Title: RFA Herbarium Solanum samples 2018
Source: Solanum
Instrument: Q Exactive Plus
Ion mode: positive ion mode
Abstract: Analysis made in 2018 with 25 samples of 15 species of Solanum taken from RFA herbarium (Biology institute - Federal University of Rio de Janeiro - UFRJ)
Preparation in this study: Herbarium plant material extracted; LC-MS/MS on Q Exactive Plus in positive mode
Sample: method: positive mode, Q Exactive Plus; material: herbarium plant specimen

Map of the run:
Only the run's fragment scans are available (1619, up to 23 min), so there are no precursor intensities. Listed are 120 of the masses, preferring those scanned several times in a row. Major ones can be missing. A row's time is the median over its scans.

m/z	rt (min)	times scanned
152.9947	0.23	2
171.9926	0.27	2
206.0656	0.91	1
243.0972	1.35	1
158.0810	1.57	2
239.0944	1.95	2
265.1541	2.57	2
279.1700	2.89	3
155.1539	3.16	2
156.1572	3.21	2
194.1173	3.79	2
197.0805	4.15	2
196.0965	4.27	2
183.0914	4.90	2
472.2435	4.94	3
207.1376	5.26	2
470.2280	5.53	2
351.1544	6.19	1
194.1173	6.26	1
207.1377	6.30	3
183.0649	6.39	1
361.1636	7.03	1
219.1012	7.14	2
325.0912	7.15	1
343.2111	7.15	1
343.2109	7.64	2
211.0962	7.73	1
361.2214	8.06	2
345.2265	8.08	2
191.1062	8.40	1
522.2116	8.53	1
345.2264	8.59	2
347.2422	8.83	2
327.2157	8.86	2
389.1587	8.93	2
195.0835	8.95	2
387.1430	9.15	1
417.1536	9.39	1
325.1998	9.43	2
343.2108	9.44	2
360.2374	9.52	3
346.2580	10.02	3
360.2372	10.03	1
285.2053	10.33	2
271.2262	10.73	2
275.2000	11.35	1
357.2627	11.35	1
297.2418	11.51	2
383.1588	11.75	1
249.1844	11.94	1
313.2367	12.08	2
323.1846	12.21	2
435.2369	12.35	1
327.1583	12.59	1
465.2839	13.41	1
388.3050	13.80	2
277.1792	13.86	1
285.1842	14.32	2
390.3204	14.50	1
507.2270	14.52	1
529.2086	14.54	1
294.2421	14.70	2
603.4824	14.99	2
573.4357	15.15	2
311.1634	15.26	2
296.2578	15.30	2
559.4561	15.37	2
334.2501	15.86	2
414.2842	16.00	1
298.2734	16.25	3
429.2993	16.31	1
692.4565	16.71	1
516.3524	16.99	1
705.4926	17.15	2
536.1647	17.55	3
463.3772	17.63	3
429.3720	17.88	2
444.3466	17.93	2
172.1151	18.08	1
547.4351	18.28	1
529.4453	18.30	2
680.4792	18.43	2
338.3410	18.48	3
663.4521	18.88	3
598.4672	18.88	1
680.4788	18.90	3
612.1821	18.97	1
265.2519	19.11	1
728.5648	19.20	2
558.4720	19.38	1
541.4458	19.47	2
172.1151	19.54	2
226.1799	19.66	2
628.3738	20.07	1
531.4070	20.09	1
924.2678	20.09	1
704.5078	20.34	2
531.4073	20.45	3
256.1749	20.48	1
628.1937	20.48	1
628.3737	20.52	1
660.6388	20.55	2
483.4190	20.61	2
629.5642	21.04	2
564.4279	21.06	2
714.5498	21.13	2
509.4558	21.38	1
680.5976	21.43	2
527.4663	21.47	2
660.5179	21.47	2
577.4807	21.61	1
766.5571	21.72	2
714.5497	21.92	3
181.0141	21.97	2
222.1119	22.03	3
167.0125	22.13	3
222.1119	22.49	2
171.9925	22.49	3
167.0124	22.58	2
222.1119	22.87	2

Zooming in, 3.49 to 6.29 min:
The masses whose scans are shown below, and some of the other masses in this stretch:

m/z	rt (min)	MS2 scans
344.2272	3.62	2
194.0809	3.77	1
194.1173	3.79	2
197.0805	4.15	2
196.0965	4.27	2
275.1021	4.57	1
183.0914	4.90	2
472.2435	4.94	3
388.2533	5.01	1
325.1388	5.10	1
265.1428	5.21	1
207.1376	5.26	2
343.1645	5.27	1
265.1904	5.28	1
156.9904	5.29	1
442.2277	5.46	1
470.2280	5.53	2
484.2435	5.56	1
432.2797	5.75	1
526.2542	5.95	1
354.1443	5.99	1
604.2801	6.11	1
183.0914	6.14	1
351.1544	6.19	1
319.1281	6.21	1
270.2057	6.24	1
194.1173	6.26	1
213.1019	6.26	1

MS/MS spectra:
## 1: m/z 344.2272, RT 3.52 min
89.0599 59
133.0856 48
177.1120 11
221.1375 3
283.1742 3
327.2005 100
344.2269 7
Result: Best structure, with high confidence: heptaethylene glycol, OCCOCCOCCOCCOCCOCCOCCO (C14H30O8, [M+NH4]+). Class: Organooxygen compounds.
Annotated peaks:
89.0599 C4H9O2+
133.0856 C6H13O3+
177.1120 C8H17O4+
327.2005 C14H31O8+ loss of NH3
344.2269 C14H34NO8+ (precursor)
Candidates for C14H30O8 [M+NH4]+, with the chance of each:
heptaethylene glycol, OCCOCCOCCOCCOCCOCCOCCO (0.94)
not listed (0.06)

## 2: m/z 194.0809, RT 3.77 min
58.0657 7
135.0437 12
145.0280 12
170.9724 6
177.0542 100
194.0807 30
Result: Composition C10H12NO3+; not identified further.
Annotated peaks:
58.0657 C3H8N+
135.0437 C8H7O2+ loss of C2H5NO
145.0280 C9H5O2+
177.0542 C10H9O3+ loss of NH3
194.0807 C10H12NO3+ (precursor)

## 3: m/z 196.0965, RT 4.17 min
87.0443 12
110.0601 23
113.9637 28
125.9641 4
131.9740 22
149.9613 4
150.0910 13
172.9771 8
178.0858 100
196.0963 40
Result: Composition C10H14NO3+; not identified further.
Annotated peaks:
87.0443 C4H7O2+
110.0601 C6H8NO+ loss of C4H6O2
150.0910 C9H12NO+ loss of CH2O2
178.0858 C10H12NO2+ loss of H2O
196.0963 C10H14NO3+ (precursor)

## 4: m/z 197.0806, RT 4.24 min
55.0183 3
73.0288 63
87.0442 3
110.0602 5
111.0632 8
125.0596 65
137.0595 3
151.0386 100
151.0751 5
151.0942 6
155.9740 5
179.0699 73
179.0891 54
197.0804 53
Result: Ion C10H13O4+, likely [M+H]+ of C10H12O4; structure open.
Annotated peaks:
73.0288 C3H5O2+
125.0596 C7H9O2+ loss of C3H4O2
151.0386 C8H7O3+ loss of C2H6O
151.0751 C9H11O2+ loss of CH2O2
179.0699 C10H11O3+ loss of H2O
197.0804 C10H13O4+ (precursor)
Candidates for C10H12O4 [M+H]+, with the chance of each:
beta-Hydroxypropiovanillone, COc1cc(C(=O)CCO)ccc1O (0.12)
not listed (0.88)

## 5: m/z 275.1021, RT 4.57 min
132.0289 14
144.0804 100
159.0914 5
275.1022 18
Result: Ion C14H15N2O4+, likely [M+H]+ of C14H14N2O4; structure open.
Annotated peaks:
132.0289 C4H6NO4+
144.0804 C10H10N+
159.0914 C10H11N2+
275.1022 C14H15N2O4+ (precursor)
Candidates for C14H14N2O4 [M+H]+, with the chance of each:
O=C(O)CN1Cc2[nH]c3ccccc3c2CC1C(=O)O (in silico) (0.12)
CC1(C(=O)O)NC(C(=O)O)Cc2c1[nH]c1ccccc21 (0.05)
not listed (0.83)

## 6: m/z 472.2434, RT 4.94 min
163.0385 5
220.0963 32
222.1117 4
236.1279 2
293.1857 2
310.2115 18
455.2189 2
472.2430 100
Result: Tentatively O=C(C=Cc1ccc(O)c(O)c1)NCCCNCCCCNC(=O)CCc1ccc(O)c(O)c1 (C25H33N3O6, [M+H]+). Class: Phenols.
Annotated peaks:
163.0385 C9H7O3+
220.0963 C12H14NO3+
222.1117 C12H16NO3+
236.1279 C13H18NO3+
293.1857 C16H25N2O3+
310.2115 C16H28N3O3+
472.2430 C25H34N3O6+ (precursor)
Candidates for C25H33N3O6 [M+H]+, with the chance of each:
O=C(C=Cc1ccc(O)c(O)c1)NCCCNCCCCNC(=O)CCc1ccc(O)c(O)c1 (0.62)
not listed (0.38)

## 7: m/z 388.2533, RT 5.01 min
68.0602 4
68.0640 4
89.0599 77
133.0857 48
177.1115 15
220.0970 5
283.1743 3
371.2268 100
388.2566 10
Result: Best structure, with high confidence: Octaethylene glycol, OCCOCCOCCOCCOCCOCCOCCOCCO (C16H34O9, [M+NH4]+).
Annotated peaks:
89.0599 C4H9O2+
133.0857 C6H13O3+
177.1115 C8H17O4+
371.2268 C16H35O9+ loss of NH3
388.2566 C16H38NO9+ (precursor)
Candidates for C16H34O9 [M+NH4]+, with the chance of each:
Octaethylene glycol, OCCOCCOCCOCCOCCOCCOCCOCCO (0.92)
not listed (0.08)

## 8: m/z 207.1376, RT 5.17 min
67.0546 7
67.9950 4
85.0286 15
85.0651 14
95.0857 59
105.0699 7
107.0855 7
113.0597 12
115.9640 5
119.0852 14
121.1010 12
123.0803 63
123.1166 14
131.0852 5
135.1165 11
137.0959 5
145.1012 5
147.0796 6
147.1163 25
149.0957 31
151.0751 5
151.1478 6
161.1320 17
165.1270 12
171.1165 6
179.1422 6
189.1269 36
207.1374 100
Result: Composition C13H19O2+; not identified further.
Annotated peaks:
67.0546 C5H7+
85.0286 C4H5O2+
85.0651 C5H9O+
95.0857 C7H11+
105.0699 C8H9+
107.0855 C8H11+
113.0597 C6H9O2+ loss of C7H10
119.0852 C9H11+ loss of C4H8O2
121.1010 C9H13+ loss of C4H6O2
123.0803 C8H11O+ loss of C5H8O
123.1166 C9H15+ loss of C4H4O2
131.0852 C10H11+ loss of C3H8O2
135.1165 C10H15+ loss of C3H4O2
137.0959 C9H13O+ loss of C4H6O
145.1012 C11H13+ loss of C2H6O2
147.0796 C10H11O+ loss of C3H8O
147.1163 C11H15+ loss of C2H4O2
149.0957 C10H13O+ loss of C3H6O
151.0751 C9H11O2+ loss of C4H8
151.1478 C11H19+ loss of C2O2
161.1320 C12H17+ loss of CH2O2
165.1270 C11H17O+ loss of C2H2O
171.1165 C13H15+ loss of 2 H2O
179.1422 C12H19O+ loss of CO
189.1269 C13H17O+ loss of H2O
207.1374 C13H19O2+ (precursor)

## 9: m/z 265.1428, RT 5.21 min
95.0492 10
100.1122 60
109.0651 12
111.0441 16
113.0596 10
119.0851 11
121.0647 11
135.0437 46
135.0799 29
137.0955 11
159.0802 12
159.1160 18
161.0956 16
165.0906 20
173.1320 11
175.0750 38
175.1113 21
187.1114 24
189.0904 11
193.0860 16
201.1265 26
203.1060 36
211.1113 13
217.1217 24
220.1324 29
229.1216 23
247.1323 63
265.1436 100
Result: Ion C15H21O4+, likely [M+H]+ of C15H20O4; structure open.
Annotated peaks:
95.0492 C6H7O+
109.0651 C7H9O+
111.0441 C6H7O2+
113.0596 C6H9O2+
119.0851 C9H11+
121.0647 C8H9O+
135.0437 C8H7O2+
135.0799 C9H11O+
137.0955 C9H13O+
159.0802 C11H11O+
159.1160 C12H15+
161.0956 C11H13O+
165.0906 C10H13O2+
173.1320 C13H17+ loss of C2H4O4
175.0750 C11H11O2+ loss of C4H10O2
175.1113 C12H15O+ loss of C3H6O3
187.1114 C13H15O+ loss of C2H6O3
189.0904 C12H13O2+ loss of C3H8O2
193.0860 C11H13O3+ loss of C4H8O
201.1265 C14H17O+ loss of CH2O2 + H2O
203.1060 C13H15O2+ loss of C2H6O2
211.1113 C15H15O+ loss of 3 H2O
217.1217 C14H17O2+ loss of CH4O2
229.1216 C15H17O2+ loss of 2 H2O
247.1323 C15H19O3+ loss of H2O
265.1436 C15H21O4+ (precursor)

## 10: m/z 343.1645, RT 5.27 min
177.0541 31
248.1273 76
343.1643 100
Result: Ion C19H23N2O4+, likely [M+H]+ of C19H22N2O4; structure open.
Annotated peaks:
177.0541 C10H9O3+
248.1273 C14H18NO3+ loss of C5H5NO
343.1643 C19H23N2O4+ (precursor)

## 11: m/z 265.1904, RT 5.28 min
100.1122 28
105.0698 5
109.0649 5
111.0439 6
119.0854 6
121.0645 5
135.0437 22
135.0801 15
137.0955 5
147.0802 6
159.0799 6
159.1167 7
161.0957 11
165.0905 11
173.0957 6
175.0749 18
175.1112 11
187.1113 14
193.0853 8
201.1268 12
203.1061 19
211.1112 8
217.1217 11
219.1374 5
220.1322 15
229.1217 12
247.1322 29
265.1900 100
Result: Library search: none. No formula scored well. Precursor loses C2H7N to 220.1322. Low-mass fragments fit 159.1167 C12H15+, 137.0955 C9H13O+, 135.0801 C9H11O+, 121.0645 C8H9O+, 119.0854 C9H11+, 111.0439 C6H7O2+, 109.0649 C7H9O+, 105.0698 C8H9+, 100.1122 C6H14N+.

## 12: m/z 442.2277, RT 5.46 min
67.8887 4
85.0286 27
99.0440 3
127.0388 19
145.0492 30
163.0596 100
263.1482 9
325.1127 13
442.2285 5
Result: Ion C18H36NO11+, likely [M+NH4]+ of C18H32O11; structure open.
Annotated peaks:
85.0286 C4H5O2+
127.0388 C6H7O3+
145.0492 C6H9O4+
163.0596 C6H11O5+
263.1482 C12H23O6+
325.1127 C12H21O10+
442.2285 C18H36NO11+ (precursor)

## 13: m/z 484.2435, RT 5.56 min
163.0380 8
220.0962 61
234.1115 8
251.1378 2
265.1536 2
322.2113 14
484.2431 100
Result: Ion C26H34N3O6+, likely [M+H]+ of C26H33N3O6; structure open.
Annotated peaks:
163.0380 C9H7O3+
220.0962 C12H14NO3+
234.1115 C13H16NO3+
322.2113 C17H28N3O3+
484.2431 C26H34N3O6+ (precursor)
Candidates for C26H33N3O6 [M+H]+, with the chance of each:
CN(CCCCNC(=O)C=Cc1ccc(O)c(O)c1)CCCNC(=O)C=Cc1ccc(O)c(O)c1 (in silico) (0.18)
not listed (0.82)

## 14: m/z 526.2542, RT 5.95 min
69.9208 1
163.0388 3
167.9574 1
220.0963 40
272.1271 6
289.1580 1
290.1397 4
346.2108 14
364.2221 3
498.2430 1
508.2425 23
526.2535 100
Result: Composition C28H36N3O7+; not identified further.
Annotated peaks:
163.0388 C9H7O3+
220.0963 C12H14NO3+
272.1271 C16H18NO3+
364.2221 C19H30N3O4+
508.2425 C28H34N3O6+ loss of H2O
526.2535 C28H36N3O7+ (precursor)

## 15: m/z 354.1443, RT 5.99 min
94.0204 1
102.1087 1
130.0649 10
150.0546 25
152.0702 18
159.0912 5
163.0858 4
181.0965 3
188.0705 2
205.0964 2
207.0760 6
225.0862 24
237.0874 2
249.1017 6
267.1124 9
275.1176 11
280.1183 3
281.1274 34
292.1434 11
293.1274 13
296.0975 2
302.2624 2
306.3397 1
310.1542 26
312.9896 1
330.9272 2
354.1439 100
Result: [M+H]+ of C19H19N3O4; a weak lead is Cc1ncc(CO)c(C2NC(C(=O)O)Cc3c2[nH]c2ccccc32)c1O or something close to it.
Annotated peaks:
130.0649 C9H8N+
150.0546 C8H8NO2+
152.0702 C8H10NO2+
159.0912 C10H11N2+
163.0858 C9H11N2O+
181.0965 C9H13N2O2+
188.0705 C11H10NO2+
205.0964 C11H13N2O2+
207.0760 C10H11N2O3+
225.0862 C10H13N2O4+
237.0874 C11H13N2O4+
249.1017 C16H13N2O+
267.1124 C16H15N2O2+ loss of C3H5NO2
275.1176 C18H15N2O+ loss of CH5NO3
281.1274 C17H17N2O2+ loss of C2H3NO2
292.1434 C18H18N3O+ loss of CH2O3
293.1274 C18H17N2O2+ loss of CH3NO2
310.1542 C18H20N3O2+ loss of CO2
354.1439 C19H20N3O4+ (precursor)
Candidates for C19H19N3O4 [M+H]+, with the chance of each:
Cc1ncc(CO)c(C2NC(C(=O)O)Cc3c2[nH]c2ccccc32)c1O (0.40)
Cc1ncc(CO)c(C=NC(Cc2c[nH]c3ccccc23)C(=O)O)c1O (0.05)
O=C(O)C1=CC(=CC=NC(Cc2c[nH]c3ccccc23)C(=O)O)CCN1 (0.04)
not listed (0.51)

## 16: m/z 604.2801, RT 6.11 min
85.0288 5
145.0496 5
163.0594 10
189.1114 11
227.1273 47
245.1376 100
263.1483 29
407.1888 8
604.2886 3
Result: Ion C24H46NO16+, likely [M+NH4]+ of C24H42O16; structure open.
Annotated peaks:
85.0288 C4H5O2+
145.0496 C6H9O4+
163.0594 C6H11O5+
189.1114 C9H17O4+
227.1273 C12H19O4+
245.1376 C12H21O5+
263.1483 C12H23O6+

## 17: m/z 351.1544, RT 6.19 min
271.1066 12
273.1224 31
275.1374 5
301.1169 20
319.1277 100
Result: Ion C17H23N2O6+, likely [M+H]+ of C17H22N2O6; structure open.
Annotated peaks:
271.1066 C15H15N2O3+
273.1224 C15H17N2O3+ loss of C2H6O3
319.1277 C16H19N2O5+ loss of CH4O

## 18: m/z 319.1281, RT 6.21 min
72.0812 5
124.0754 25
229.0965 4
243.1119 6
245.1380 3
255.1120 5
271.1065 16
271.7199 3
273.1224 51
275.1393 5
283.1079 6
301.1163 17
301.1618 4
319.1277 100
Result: Ion C16H19N2O5+, likely [M+H]+ of C16H18N2O5; structure open.
Annotated peaks:
72.0812 C4H10N+
124.0754 C7H10NO+
229.0965 C13H13N2O2+ loss of C3H6O3
243.1119 C14H15N2O2+ loss of C2H4O3
255.1120 C15H15N2O2+ loss of CH2O2 + H2O
271.1065 C15H15N2O3+ loss of CH4O2
273.1224 C15H17N2O3+ loss of CH2O2
275.1393 C15H19N2O3+ loss of CO2
283.1079 C16H15N2O3+ loss of 2 H2O
319.1277 C16H19N2O5+ (precursor)

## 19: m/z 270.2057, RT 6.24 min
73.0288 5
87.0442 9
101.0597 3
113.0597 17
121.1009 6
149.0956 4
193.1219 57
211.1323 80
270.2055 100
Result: Ion C15H28NO3+, likely [M]+ of C15H28NO3; structure open.
Annotated peaks:
73.0288 C3H5O2+
87.0442 C4H7O2+
113.0597 C6H9O2+
121.1009 C9H13+
193.1219 C12H17O2+
211.1323 C12H19O3+ loss of C3H9N
270.2055 C15H28NO3+ (precursor)

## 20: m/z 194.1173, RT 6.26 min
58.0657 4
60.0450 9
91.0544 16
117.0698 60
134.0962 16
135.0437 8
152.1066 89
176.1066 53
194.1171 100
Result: Ion C11H16NO2+, likely [M+H]+ of C11H15NO2; structure open.
Annotated peaks:
58.0657 C3H8N+
60.0450 C2H6NO+
91.0544 C7H7+
117.0698 C9H9+ loss of C2H7NO2
134.0962 C9H12N+ loss of C2H4O2
135.0437 C8H7O2+ loss of C3H9N
152.1066 C9H14NO+ loss of C2H2O
176.1066 C11H14NO+ loss of H2O
194.1171 C11H16NO2+ (precursor)
Candidates for C11H15NO2 [M+H]+, with the chance of each:
N-(1-Hydroxy-3-phenylpropan-2-yl)acetamide, CC(=O)NC(CO)Cc1ccccc1 (0.50)
not listed (0.50)

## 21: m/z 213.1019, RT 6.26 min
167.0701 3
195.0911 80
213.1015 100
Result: Ion C13H13N2O+, likely [M+H]+ of C13H12N2O; structure open.
Annotated peaks:
195.0911 C13H11N2+ loss of H2O
213.1015 C13H13N2O+ (precursor)

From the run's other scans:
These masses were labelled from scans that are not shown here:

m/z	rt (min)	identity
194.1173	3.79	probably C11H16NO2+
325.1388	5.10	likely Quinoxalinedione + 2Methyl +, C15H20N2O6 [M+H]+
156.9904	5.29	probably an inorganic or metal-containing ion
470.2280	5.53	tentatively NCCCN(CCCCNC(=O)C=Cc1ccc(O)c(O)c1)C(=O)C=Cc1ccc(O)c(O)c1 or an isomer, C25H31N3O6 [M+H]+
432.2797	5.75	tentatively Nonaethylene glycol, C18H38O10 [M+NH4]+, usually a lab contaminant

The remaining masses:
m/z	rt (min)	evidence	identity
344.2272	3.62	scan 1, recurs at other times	heptaethylene glycol, C14H30O8 [M+NH4]+, usually a lab contaminant (perhaps background, or a peak's tail)
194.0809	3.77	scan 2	C10H12NO3+
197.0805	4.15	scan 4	probably C10H12O4 [M+H]+
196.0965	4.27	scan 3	C10H14NO3+
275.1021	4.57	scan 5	probably C14H14N2O4 [M+H]+
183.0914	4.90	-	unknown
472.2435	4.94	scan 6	tentatively O=C(C=Cc1ccc(O)c(O)c1)NCCCNCCCCNC(=O)CCc1ccc(O)c(O)c1, C25H33N3O6 [M+H]+
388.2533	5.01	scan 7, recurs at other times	Octaethylene glycol, C16H34O9 [M+NH4]+, usually a lab contaminant (perhaps background, or a peak's tail)
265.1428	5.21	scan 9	probably C15H20O4 [M+H]+
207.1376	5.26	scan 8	C13H19O2+
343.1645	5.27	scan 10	probably C19H22N2O4 [M+H]+
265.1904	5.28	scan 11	unknown
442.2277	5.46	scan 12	probably C18H32O11 [M+NH4]+
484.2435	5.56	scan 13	probably C26H33N3O6 [M+H]+
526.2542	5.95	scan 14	C28H36N3O7+
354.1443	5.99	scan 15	tentatively Cc1ncc(CO)c(C2NC(C(=O)O)Cc3c2[nH]c2ccccc32)c1O or an isomer, C19H19N3O4 [M+H]+
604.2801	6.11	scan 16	probably C24H42O16 [M+NH4]+
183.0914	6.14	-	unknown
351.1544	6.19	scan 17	probably C17H22N2O6 [M+H]+
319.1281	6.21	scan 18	probably C16H18N2O5 [M+H]+
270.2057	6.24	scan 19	probably C15H28NO3 [M]+
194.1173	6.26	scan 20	probably C11H15NO2 [M+H]+
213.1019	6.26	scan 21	probably C13H12N2O [M+H]+